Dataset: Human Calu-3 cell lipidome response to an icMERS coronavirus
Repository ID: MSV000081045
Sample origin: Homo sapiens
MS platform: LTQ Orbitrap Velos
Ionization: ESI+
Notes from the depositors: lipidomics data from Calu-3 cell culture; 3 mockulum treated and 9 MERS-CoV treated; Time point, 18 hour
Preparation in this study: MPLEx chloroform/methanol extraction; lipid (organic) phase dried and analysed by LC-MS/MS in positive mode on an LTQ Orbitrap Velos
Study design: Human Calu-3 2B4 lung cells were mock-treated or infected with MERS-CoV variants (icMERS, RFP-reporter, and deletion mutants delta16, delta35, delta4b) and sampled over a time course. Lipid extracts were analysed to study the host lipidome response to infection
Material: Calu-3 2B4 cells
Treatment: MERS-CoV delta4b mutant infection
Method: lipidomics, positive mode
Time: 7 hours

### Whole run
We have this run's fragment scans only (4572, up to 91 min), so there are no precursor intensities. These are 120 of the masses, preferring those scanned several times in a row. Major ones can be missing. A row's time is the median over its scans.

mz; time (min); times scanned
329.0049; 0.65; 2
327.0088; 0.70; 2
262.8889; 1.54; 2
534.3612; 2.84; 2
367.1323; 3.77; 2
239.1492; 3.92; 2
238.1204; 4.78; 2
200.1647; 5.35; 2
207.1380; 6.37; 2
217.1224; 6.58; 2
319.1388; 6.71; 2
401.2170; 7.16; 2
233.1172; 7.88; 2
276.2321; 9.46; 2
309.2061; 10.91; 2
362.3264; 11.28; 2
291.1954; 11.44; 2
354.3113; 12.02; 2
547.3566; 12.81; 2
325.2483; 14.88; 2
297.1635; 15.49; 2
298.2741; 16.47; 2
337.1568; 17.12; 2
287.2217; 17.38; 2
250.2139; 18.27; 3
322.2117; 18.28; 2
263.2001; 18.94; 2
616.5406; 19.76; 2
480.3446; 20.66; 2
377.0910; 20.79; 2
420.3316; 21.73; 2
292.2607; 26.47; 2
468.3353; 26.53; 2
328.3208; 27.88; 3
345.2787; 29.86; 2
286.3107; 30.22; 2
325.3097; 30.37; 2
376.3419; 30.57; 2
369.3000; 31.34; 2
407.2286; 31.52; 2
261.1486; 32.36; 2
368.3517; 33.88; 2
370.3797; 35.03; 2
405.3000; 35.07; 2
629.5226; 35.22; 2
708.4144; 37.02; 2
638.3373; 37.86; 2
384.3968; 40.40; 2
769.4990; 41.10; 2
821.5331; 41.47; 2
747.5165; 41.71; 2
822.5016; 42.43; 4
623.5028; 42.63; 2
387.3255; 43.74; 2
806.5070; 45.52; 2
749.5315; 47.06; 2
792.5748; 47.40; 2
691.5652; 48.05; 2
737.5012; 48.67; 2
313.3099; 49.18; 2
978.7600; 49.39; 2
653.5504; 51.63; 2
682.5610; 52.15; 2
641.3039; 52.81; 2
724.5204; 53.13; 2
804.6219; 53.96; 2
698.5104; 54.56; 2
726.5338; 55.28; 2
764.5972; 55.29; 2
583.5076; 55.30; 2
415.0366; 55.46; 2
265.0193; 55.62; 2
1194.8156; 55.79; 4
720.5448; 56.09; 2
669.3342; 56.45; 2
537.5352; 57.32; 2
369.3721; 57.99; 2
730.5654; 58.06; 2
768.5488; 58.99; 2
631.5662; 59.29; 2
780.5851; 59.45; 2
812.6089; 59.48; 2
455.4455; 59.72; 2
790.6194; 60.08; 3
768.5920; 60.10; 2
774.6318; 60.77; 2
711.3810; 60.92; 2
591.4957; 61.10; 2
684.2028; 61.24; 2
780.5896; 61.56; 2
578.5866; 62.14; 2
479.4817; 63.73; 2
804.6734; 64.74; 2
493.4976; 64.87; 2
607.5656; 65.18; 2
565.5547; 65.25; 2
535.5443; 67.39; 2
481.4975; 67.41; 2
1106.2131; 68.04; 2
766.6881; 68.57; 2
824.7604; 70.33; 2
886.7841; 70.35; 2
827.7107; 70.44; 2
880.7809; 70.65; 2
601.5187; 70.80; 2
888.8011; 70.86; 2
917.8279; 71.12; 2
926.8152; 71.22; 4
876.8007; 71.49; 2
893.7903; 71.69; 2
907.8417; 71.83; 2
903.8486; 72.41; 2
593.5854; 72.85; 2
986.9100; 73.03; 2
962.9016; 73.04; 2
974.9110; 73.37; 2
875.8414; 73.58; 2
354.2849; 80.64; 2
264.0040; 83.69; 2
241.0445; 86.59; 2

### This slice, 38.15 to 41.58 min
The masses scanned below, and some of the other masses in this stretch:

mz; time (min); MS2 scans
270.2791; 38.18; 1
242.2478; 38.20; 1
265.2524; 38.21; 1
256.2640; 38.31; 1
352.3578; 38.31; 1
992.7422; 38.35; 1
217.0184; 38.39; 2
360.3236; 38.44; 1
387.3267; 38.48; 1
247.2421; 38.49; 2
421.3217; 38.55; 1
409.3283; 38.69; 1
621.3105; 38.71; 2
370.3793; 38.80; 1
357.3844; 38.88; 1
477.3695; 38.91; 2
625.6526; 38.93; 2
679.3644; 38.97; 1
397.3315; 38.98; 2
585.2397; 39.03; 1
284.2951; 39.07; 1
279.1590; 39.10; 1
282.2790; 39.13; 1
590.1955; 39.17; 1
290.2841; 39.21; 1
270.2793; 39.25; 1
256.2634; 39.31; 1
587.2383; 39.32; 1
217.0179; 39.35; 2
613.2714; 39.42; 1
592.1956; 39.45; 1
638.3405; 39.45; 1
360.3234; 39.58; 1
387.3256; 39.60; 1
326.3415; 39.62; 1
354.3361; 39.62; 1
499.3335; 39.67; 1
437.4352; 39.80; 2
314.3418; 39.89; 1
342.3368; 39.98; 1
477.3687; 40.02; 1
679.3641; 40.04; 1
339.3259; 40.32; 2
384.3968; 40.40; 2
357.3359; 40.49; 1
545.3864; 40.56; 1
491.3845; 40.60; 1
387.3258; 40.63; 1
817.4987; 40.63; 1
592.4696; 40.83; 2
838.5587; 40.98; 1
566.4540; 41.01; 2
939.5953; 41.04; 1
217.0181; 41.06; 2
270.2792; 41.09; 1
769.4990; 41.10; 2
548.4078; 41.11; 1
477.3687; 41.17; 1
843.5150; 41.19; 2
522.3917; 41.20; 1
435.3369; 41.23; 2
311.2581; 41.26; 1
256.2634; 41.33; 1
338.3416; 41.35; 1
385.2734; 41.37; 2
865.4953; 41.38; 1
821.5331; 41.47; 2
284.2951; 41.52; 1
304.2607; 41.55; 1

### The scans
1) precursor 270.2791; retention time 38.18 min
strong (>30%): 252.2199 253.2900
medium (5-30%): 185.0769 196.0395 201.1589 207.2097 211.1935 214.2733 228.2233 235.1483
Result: Best ion formula, uncertain: C17H36NO+. Much of the strong signal is not assigned to this ion.

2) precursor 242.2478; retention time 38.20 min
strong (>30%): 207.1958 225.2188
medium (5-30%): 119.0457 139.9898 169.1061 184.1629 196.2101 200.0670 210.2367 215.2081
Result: Best ion formula, uncertain: C15H32NO+. Much of the strong signal is not assigned to this ion.

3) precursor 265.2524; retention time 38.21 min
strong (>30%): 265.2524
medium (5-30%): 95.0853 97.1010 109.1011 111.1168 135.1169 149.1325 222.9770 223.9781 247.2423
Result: The ion is C18H33O+. Estimated probability 1.00.
Annotated peaks:
265.2524 C18H33O+ precursor
247.2423 C18H31+
149.1325 C11H17+
135.1169 C10H15+
111.1168 C8H15+
109.1011 C8H13+
97.1010 C7H13+
95.0853 C7H11+

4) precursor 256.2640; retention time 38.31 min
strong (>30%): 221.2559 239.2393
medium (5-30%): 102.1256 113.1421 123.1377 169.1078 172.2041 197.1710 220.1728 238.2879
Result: Best ion formula, uncertain: C16H34NO+. A better scan would help confirm this.

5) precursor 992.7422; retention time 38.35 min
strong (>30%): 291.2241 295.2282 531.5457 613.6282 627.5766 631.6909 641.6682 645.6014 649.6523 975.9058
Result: Best ion formula, uncertain: C57H102NO12+. A better scan would help confirm this.

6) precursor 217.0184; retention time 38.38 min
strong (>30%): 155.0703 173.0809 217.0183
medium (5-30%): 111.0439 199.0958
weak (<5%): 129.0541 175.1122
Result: No formula scored well. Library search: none.

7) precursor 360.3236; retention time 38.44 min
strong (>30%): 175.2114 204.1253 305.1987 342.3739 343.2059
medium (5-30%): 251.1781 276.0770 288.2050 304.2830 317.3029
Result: Best ion formula, uncertain: C22H43NNaO+. Another ion of the same compound would help confirm this. Much of the strong signal is not assigned to this ion.

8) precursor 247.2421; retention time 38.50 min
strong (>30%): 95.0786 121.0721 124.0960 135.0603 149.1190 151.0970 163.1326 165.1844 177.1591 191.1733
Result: The ion is C18H31+. A better scan would help confirm this. Much of the strong signal is not assigned to this ion.

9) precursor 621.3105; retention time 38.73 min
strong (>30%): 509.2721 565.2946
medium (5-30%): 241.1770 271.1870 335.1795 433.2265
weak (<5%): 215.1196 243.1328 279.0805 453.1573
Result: The ion is C33H51O7P2+. A better scan would help confirm this. Much of the strong signal is not assigned to this ion.

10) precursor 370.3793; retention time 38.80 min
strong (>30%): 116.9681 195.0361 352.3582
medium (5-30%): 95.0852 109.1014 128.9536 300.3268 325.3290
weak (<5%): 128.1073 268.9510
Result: By mass alone: 109.1014 C8H13+, 95.0852 C7H11+. No formula scored well. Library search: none.

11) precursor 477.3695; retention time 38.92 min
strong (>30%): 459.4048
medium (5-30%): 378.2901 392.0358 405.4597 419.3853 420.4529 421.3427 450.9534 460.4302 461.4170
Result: Best ion formula, uncertain: C28H49N2O4+. A better scan would help confirm this. Much of the strong signal is not assigned to this ion.

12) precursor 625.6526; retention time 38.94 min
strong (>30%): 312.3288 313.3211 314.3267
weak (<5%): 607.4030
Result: Best ion formula, uncertain: C40H83N2O2+. What was isolated is the M+2 isotope of that ion.

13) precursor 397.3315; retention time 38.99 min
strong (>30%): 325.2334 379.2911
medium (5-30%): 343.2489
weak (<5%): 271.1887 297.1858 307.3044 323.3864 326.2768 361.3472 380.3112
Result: The ion is C24H45O4+. A better scan would help confirm this. Much of the strong signal is not assigned to this ion.

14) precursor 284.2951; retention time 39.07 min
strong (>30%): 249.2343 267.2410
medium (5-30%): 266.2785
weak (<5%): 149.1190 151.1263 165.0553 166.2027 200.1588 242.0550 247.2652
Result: Best ion formula, uncertain: C18H38NO+. Much of the strong signal is not assigned to this ion.

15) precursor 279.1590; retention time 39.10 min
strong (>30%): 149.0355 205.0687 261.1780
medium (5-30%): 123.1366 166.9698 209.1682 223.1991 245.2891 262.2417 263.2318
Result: The ion is C16H23O4+. A better scan would help confirm this. Much of the strong signal is not assigned to this ion.

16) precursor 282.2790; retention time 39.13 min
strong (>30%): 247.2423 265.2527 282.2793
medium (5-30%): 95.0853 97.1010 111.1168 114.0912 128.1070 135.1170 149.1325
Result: A weak lead: FA 18:1 amide, C18H35NO, [M+H]+. Estimated probability 0.61.
Annotated peaks:
282.2793 C18H36NO+ precursor
265.2527 C18H33O+
247.2423 C18H31+
149.1325 C11H17+
135.1170 C10H15+
128.1070 C7H14NO+
114.0912 C6H12NO+
111.1168 C8H15+
97.1010 C7H13+
95.0853 C7H11+

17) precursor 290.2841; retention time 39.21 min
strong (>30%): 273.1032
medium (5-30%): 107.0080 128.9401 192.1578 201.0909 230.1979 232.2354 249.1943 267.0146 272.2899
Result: Best ion formula, uncertain: C20H36N+.

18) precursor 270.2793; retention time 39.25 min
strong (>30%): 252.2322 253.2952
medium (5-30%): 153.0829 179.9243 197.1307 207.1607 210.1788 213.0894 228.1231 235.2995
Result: Best ion formula, uncertain: C17H36NO+. A better scan would help confirm this.

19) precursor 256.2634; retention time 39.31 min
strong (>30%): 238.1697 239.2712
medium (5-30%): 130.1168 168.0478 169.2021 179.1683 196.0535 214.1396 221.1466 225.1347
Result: Best ion formula, uncertain: C16H34NO+. A better scan would help confirm this.

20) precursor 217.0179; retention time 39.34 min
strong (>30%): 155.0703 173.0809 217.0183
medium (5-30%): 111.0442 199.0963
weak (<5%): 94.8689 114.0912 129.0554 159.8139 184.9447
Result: By mass alone: 111.0442 C6H7O2+. No formula scored well. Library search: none.

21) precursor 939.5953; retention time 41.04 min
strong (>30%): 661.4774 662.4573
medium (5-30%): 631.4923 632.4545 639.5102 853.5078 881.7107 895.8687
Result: Best ion formula, uncertain: C56H84NaO10+. Another ion of the same compound would help confirm this.

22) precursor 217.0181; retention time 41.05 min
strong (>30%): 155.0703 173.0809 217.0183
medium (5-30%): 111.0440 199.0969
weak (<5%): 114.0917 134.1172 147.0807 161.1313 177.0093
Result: By mass alone: 111.0440 C6H7O2+. No formula scored well. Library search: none.

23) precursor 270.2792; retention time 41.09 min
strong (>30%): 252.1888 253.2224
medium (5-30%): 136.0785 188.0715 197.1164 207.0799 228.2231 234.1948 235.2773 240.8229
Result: Best ion formula, uncertain: C17H36NO+. A better scan would help confirm this. Much of the strong signal is not assigned to this ion.

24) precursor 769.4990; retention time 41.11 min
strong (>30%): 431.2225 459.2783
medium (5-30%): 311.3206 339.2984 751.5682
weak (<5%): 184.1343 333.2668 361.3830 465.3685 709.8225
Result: Best ion formula, uncertain: C40H75NaO10P+. Another ion of the same compound would help confirm this. Much of the strong signal is not assigned to this ion.

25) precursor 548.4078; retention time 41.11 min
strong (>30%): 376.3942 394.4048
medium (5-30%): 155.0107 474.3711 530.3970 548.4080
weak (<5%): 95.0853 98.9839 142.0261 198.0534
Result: Probably LPE O-24:2, C29H58NO6P, as [M+H]+. A better scan would help confirm this. Estimated probability 0.71.
Annotated peaks:
548.4080 C29H59NO6P+ precursor
530.3970 C29H57NO5P+
474.3711 C26H53NO4P+
394.4048 C26H52NO+
376.3942 C26H50N+
155.0107 C3H8O5P+

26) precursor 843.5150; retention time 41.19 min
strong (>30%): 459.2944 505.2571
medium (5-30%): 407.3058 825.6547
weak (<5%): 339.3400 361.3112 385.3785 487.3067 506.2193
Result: Best ion formula, uncertain: C46H77NaO10P+.

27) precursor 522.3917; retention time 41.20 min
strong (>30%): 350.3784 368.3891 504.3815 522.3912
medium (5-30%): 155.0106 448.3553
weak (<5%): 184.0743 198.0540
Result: A weak lead: LPE O-22:1, C27H56NO6P, [M+H]+. Estimated probability 0.91.
Annotated peaks:
522.3912 C27H57NO6P+ precursor
504.3815 C27H55NO5P+
448.3553 C24H51NO4P+
368.3891 C24H50NO+
350.3784 C24H48N+
155.0106 C3H8O5P+

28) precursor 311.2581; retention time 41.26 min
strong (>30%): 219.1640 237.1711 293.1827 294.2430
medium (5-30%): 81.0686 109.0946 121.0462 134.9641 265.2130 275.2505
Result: Best ion formula, uncertain: C19H35O3+. Much of the strong signal is not assigned to this ion.

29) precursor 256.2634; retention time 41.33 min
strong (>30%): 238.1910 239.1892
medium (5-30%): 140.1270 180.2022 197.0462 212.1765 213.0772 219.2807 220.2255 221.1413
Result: Best ion formula, uncertain: C16H34NO+. A better scan would help confirm this.

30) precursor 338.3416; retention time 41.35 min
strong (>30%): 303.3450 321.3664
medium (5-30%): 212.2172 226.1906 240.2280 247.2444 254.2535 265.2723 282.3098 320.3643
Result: Best ion formula, uncertain: C22H44NO+. A better scan would help confirm this. Much of the strong signal is not assigned to this ion.

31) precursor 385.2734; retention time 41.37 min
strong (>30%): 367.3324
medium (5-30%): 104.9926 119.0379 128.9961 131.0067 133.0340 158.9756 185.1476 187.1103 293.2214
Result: The ion is C25H37O3+. A better scan would help confirm this. Much of the strong signal is not assigned to this ion.

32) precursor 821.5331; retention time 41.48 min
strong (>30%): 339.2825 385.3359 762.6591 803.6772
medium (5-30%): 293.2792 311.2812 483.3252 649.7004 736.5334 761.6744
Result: Ion C46H78O10P+, likely [M+H]+ of C46H77O10P; structure open. Much of the strong signal is not assigned to this ion.

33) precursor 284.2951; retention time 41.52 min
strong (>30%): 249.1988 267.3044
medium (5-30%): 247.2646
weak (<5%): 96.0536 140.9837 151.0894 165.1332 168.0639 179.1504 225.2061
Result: Best ion formula, uncertain: C18H38NO+. Much of the strong signal is not assigned to this ion.

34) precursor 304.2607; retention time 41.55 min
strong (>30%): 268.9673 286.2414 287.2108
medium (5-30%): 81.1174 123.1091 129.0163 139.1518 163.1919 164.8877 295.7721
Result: Best ion formula, uncertain: C18H35NNaO+. Another ion of the same compound would help confirm this. Much of the strong signal is not assigned to this ion.

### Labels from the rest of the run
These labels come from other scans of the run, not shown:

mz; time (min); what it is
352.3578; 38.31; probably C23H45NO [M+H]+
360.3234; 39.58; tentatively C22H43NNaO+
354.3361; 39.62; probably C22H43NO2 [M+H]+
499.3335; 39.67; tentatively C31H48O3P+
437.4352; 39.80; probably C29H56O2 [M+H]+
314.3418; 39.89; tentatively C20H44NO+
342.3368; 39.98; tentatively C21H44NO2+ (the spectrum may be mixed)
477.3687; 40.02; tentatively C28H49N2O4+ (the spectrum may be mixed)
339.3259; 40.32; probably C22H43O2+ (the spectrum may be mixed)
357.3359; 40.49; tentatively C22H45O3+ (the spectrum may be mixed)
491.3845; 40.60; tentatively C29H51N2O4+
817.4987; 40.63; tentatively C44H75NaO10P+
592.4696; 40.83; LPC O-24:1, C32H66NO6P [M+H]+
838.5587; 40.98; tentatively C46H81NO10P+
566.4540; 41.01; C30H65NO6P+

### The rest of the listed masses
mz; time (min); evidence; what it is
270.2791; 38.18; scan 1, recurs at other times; tentatively C17H36NO+ (the spectrum may be mixed) (perhaps background, or a peak's tail)
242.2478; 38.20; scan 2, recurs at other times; tentatively C15H32NO+ (the spectrum may be mixed) (perhaps background, or a peak's tail)
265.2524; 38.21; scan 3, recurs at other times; C18H33O+ (perhaps background, or a peak's tail)
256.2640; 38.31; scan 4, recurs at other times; tentatively C16H34NO+ (perhaps background, or a peak's tail)
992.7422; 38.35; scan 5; tentatively C57H102NO12+
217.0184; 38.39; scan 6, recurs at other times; unlabelled (perhaps background, or a peak's tail)
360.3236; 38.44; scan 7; tentatively C22H43NNaO+ (the spectrum may be mixed)
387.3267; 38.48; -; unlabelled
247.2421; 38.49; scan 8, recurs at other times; probably C18H31+ (the spectrum may be mixed) (perhaps background, or a peak's tail)
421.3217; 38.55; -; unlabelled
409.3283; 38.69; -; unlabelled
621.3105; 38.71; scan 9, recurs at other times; probably C33H51O7P2+ (the spectrum may be mixed) (perhaps background, or a peak's tail)
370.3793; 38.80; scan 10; unlabelled
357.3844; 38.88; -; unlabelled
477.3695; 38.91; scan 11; tentatively C28H49N2O4+ (the spectrum may be mixed)
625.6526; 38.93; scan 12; perhaps an isotope peak of C40H83N2O2+
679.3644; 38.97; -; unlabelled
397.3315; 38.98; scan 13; probably C24H45O4+ (the spectrum may be mixed)
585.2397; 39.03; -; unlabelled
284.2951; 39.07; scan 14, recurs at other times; tentatively C18H38NO+ (the spectrum may be mixed) (perhaps background, or a peak's tail)
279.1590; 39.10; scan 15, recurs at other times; probably C16H23O4+ (the spectrum may be mixed) (perhaps background, or a peak's tail)
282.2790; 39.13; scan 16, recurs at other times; tentatively FA 18:1 amide, C18H35NO [M+H]+, usually a lab contaminant (perhaps background, or a peak's tail)
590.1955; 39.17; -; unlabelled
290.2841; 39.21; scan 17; tentatively C20H36N+
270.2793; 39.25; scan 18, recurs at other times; tentatively C17H36NO+ (perhaps background, or a peak's tail)
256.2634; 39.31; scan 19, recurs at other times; tentatively C16H34NO+ (perhaps background, or a peak's tail)
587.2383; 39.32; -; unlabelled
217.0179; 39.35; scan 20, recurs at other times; unlabelled (perhaps background, or a peak's tail)
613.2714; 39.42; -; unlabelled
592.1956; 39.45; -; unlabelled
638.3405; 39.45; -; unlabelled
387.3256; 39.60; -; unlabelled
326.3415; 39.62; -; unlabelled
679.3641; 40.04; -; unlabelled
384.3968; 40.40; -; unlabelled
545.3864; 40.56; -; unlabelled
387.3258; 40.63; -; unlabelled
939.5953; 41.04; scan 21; tentatively C56H84NaO10+
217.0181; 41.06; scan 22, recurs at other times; unlabelled (perhaps background, or a peak's tail)
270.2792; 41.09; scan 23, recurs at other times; tentatively C17H36NO+ (the spectrum may be mixed) (perhaps background, or a peak's tail)
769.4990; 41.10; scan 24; tentatively C40H75NaO10P+ (the spectrum may be mixed)
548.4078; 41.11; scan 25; likely LPE O-24:2, C29H58NO6P [M+H]+
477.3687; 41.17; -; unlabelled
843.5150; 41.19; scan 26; tentatively C46H77NaO10P+
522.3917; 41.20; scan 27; tentatively LPE O-22:1, C27H56NO6P [M+H]+
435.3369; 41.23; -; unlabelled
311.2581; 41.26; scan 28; tentatively C19H35O3+ (the spectrum may be mixed)
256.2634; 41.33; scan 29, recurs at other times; tentatively C16H34NO+ (perhaps background, or a peak's tail)
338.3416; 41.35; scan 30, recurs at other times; tentatively C22H44NO+ (the spectrum may be mixed) (perhaps background, or a peak's tail)
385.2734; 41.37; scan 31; probably C25H37O3+ (the spectrum may be mixed)
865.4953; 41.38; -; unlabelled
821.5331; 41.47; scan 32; probably C46H77O10P [M+H]+ (the spectrum may be mixed)
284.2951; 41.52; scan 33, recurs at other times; tentatively C18H38NO+ (the spectrum may be mixed) (perhaps background, or a peak's tail)
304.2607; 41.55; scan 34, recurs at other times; tentatively C18H35NNaO+ (the spectrum may be mixed) (perhaps background, or a peak's tail)